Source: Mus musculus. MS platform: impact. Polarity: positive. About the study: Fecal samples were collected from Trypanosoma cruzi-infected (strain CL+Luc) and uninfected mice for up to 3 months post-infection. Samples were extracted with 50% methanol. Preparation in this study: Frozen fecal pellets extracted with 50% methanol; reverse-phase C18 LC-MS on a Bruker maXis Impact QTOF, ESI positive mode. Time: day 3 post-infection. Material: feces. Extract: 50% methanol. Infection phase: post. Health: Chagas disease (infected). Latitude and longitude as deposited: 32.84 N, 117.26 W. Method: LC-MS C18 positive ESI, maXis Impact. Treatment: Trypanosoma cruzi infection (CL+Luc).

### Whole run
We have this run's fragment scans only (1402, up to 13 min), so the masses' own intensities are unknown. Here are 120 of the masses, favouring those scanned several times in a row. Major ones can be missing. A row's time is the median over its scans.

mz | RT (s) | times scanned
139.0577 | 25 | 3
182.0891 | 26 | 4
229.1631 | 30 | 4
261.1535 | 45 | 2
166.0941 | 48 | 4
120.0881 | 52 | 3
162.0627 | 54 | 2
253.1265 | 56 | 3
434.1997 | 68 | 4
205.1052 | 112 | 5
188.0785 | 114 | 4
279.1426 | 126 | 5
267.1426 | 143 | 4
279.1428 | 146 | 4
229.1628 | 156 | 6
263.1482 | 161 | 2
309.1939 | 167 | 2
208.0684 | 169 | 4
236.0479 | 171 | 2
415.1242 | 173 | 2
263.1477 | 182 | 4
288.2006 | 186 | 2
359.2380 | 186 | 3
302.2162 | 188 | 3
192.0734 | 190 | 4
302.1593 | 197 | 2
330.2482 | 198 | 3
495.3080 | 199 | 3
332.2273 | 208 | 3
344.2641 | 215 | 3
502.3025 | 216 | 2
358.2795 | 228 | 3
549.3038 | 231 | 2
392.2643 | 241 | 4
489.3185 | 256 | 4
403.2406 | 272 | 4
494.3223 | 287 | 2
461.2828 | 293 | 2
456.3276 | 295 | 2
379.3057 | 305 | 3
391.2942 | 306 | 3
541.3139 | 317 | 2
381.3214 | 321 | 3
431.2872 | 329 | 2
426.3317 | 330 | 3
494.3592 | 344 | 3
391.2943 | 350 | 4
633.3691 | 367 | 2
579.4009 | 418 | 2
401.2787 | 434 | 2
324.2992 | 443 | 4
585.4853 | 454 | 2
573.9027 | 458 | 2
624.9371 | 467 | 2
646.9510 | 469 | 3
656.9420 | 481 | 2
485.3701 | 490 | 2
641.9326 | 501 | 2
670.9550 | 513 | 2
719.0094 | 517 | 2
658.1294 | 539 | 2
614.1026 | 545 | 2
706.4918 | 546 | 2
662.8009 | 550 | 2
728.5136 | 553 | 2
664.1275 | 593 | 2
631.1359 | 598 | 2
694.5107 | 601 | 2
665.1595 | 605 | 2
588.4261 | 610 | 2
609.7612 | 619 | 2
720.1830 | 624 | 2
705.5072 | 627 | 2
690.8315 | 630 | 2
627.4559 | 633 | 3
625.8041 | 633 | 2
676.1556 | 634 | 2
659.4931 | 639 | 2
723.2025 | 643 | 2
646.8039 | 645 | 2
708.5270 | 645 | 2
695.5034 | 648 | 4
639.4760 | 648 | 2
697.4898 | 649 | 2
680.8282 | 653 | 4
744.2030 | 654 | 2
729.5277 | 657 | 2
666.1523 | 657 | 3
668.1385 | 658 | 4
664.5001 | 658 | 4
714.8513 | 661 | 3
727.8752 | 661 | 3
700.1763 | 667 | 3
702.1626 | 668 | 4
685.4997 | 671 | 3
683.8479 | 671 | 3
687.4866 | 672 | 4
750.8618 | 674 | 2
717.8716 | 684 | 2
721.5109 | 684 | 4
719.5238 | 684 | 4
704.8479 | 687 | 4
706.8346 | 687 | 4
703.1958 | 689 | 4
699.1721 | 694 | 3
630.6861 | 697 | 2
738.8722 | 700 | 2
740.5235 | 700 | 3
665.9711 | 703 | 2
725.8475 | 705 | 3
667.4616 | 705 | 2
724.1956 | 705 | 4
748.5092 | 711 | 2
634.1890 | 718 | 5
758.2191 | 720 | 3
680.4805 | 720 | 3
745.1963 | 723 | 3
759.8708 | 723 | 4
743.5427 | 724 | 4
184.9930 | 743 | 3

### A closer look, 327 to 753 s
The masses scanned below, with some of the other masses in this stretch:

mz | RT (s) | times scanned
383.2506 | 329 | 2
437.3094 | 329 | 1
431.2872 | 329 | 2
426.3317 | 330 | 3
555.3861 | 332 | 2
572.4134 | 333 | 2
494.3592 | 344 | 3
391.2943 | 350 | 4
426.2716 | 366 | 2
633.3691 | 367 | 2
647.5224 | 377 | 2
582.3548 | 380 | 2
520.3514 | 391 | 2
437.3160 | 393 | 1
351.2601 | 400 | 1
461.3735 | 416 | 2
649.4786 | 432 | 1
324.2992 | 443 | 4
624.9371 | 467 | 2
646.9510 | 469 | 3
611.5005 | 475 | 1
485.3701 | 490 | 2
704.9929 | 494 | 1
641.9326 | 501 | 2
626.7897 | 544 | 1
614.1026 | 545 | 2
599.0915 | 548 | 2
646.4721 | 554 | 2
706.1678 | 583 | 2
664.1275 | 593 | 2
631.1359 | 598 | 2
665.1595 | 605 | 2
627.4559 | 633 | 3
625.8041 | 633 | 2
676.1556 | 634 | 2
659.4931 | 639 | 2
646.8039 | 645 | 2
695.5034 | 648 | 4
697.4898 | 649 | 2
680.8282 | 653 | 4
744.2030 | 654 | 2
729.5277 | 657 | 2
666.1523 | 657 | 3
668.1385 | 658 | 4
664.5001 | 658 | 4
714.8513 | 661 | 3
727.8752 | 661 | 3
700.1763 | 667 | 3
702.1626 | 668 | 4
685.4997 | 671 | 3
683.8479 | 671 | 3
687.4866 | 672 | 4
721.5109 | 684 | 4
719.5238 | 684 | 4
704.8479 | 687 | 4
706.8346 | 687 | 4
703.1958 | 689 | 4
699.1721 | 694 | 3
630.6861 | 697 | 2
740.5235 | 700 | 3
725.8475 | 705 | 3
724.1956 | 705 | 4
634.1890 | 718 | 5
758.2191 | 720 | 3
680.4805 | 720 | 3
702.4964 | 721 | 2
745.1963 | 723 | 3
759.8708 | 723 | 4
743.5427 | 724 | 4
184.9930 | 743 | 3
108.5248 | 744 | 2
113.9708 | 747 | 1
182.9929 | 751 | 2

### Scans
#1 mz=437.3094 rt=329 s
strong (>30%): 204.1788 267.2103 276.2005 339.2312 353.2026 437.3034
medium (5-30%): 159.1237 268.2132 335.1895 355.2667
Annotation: Low-mass fragments fit 159.1237 C6H15N4O+.

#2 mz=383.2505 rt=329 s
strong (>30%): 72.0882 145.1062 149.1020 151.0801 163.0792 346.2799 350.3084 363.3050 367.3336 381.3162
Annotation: Not annotated.

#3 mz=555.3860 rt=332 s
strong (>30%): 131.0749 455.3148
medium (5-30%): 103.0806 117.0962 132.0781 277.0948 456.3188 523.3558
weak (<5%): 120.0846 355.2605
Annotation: Tentative formulas, best first: C30H55N2O5S+ 0.12.

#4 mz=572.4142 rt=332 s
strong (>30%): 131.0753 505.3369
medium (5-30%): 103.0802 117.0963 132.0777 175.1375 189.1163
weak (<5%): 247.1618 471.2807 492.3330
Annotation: Ion formula probably C31H58NO8+. This spectrum alone may not be enough to confirm it. (p = 0.68)

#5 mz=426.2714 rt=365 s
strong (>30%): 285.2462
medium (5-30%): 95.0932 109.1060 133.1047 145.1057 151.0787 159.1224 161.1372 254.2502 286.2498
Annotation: Tentative formulas, best first: C23H40NO4S+ 0.11.

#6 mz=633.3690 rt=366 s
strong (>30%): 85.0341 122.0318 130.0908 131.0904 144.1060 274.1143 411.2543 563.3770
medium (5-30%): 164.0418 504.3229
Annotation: Neutral losses: C5H7NO3 to 504.3229.

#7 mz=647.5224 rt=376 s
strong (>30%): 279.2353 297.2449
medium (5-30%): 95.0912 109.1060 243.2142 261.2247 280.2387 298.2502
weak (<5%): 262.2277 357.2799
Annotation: Tentative formulas, best first: C35H71N2O8+ 0.08.

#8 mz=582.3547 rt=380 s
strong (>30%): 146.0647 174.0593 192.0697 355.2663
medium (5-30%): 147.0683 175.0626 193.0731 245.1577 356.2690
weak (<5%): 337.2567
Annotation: Ion formula probably C30H50N3O6S+. What was isolated is the M+2 isotope of that ion. (p = 0.60)

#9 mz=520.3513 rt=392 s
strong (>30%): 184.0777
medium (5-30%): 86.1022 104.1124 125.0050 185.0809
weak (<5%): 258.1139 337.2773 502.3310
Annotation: Tentative formulas, best first: C26H50NO9+ 0.24.

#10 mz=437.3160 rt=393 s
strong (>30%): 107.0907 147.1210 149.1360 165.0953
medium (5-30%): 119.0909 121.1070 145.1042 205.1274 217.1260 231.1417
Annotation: No confident match or formula.

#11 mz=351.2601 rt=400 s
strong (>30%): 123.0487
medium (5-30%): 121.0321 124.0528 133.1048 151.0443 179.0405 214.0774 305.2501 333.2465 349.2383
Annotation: Tentative formulas, best first: C18H39O4S+ 0.48.

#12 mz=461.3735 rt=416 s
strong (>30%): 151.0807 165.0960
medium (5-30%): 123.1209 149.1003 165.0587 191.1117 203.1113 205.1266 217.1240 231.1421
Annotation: No annotation.

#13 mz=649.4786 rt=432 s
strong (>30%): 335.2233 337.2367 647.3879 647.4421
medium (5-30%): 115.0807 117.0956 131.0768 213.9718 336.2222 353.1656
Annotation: Ion formula probably C40H66NaO5+. This ion alone may not settle the call.

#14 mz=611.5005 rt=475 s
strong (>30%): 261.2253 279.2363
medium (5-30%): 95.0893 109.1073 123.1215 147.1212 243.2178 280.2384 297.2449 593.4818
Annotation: No annotation.

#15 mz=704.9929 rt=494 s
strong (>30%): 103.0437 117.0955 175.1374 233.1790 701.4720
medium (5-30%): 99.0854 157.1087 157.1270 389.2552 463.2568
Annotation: Tentative formulas, best first: C19H22BrF3KN4O14+ 0.50.

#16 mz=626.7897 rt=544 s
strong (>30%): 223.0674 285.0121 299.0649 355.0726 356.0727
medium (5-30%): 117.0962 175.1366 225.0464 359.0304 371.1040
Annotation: Reads as siloxane background ion. (p = 0.95)

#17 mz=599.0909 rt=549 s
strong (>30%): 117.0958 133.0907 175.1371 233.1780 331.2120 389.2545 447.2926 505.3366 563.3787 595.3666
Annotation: Unknown.

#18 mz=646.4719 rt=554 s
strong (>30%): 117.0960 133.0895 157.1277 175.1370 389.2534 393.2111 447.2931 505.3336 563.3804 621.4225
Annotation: Ion formula probably C31H68NO12+. This spectrum alone may not be enough to confirm it. Much of the strong signal is not assigned to this ion.

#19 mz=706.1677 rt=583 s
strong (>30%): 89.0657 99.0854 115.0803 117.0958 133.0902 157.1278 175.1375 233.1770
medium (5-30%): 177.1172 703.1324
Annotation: Tentative formulas, best first: C33H38BrFNO10+ 1.00.

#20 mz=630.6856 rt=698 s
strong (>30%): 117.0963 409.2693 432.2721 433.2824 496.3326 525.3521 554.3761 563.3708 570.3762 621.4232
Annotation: Reads as inorganic or metal-containing ion. A better scan would help confirm this. (p = 0.65)

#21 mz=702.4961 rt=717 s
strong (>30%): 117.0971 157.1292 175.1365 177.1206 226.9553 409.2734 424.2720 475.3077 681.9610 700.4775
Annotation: Ion formula probably C41H68NO8+. (p = 0.52).
Peaks: m/z 475.3077 C28H43O6+ | m/z 424.2720 C23H38NO6+ | m/z 409.2734 C27H37O3+

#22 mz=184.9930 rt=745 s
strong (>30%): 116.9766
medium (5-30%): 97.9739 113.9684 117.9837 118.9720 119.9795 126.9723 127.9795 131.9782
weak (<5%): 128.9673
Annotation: Reads as inorganic or metal-containing ion. (p = 0.80)

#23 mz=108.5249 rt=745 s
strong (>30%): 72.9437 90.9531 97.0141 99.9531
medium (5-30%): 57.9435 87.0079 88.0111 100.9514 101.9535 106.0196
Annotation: Reads as inorganic or metal-containing ion. (p = 0.80)

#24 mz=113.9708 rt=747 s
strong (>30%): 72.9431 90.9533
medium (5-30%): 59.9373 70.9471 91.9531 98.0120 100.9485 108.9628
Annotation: Reads as inorganic or metal-containing ion. (p = 0.80)

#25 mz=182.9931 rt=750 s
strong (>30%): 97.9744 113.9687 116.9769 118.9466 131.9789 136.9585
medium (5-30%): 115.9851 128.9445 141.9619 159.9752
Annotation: Reads as inorganic or metal-containing ion. (p = 0.80)

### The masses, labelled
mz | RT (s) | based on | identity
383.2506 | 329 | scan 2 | unlabelled
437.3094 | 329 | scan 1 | unlabelled
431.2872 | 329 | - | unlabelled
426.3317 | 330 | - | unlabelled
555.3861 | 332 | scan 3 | unlabelled
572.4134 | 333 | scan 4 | tentatively C31H58NO8+
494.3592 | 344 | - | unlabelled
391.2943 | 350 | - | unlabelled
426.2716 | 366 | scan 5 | unlabelled
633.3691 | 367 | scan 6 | unlabelled
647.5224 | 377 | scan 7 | unlabelled
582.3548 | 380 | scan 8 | perhaps an isotope peak of C30H50N3O6S+
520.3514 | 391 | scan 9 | unlabelled
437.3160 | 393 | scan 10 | unlabelled
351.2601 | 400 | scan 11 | unlabelled
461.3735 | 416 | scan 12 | unlabelled
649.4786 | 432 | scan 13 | tentatively C40H66NaO5+
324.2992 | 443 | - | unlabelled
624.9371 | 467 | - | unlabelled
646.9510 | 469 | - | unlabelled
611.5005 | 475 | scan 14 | unlabelled
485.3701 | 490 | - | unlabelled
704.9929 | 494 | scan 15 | unlabelled
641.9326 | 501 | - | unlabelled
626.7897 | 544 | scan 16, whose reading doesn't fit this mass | unlabelled
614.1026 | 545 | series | likely an ethoxylated polymer, one of a series 44.026 Da apart in neutral mass
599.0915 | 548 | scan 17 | unlabelled
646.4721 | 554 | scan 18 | tentatively C31H68NO12+ (the spectrum may be mixed)
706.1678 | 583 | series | likely an ethoxylated polymer, one of a series 44.026 Da apart in neutral mass
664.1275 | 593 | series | likely an ethoxylated polymer, one of a series 44.026 Da apart in neutral mass
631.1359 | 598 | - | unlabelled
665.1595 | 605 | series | likely an ethoxylated polymer, one of a series 44.026 Da apart in neutral mass
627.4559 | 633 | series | likely an ethoxylated polymer, one of a series 44.026 Da apart in neutral mass
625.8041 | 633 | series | likely an ethoxylated polymer, one of a series 44.026 Da apart in neutral mass
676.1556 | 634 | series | likely an ethoxylated polymer, one of a series 44.026 Da apart in neutral mass
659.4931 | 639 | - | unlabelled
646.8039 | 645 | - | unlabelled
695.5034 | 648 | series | likely an ethoxylated polymer, one of a series 44.026 Da apart in neutral mass
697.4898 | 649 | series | likely an ethoxylated polymer, one of a series 44.026 Da apart in neutral mass
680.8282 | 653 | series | likely an ethoxylated polymer, one of a series 44.026 Da apart in neutral mass
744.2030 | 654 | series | likely an ethoxylated polymer, one of a series 44.026 Da apart in neutral mass
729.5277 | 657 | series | likely an ethoxylated polymer, one of a series 44.026 Da apart in neutral mass
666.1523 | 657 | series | likely an ethoxylated polymer, one of a series 44.026 Da apart in neutral mass
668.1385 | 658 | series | likely an ethoxylated polymer, one of a series 44.026 Da apart in neutral mass
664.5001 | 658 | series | likely an ethoxylated polymer, one of a series 44.026 Da apart in neutral mass
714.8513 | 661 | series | likely an ethoxylated polymer, one of a series 44.026 Da apart in neutral mass
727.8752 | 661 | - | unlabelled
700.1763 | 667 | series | likely an ethoxylated polymer, one of a series 44.026 Da apart in neutral mass
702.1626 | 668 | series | likely an ethoxylated polymer, one of a series 44.026 Da apart in neutral mass
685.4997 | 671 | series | likely an ethoxylated polymer, one of a series 44.026 Da apart in neutral mass
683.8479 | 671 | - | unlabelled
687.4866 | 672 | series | likely an ethoxylated polymer, one of a series 44.026 Da apart in neutral mass
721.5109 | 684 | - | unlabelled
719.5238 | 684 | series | likely an ethoxylated polymer, one of a series 44.026 Da apart in neutral mass
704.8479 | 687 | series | likely an ethoxylated polymer, one of a series 44.026 Da apart in neutral mass
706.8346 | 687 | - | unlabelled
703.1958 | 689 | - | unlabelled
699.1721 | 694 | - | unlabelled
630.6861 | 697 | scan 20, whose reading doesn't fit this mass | unlabelled
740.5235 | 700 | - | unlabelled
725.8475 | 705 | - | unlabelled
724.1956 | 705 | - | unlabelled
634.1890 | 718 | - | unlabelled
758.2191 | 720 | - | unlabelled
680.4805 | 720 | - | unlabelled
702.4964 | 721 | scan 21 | tentatively C41H68NO8+
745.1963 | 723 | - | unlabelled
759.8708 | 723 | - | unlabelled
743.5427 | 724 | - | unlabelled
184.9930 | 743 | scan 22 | probably an inorganic or metal-containing ion
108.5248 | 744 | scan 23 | probably an inorganic or metal-containing ion
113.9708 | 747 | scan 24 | probably an inorganic or metal-containing ion
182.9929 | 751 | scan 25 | probably an inorganic or metal-containing ion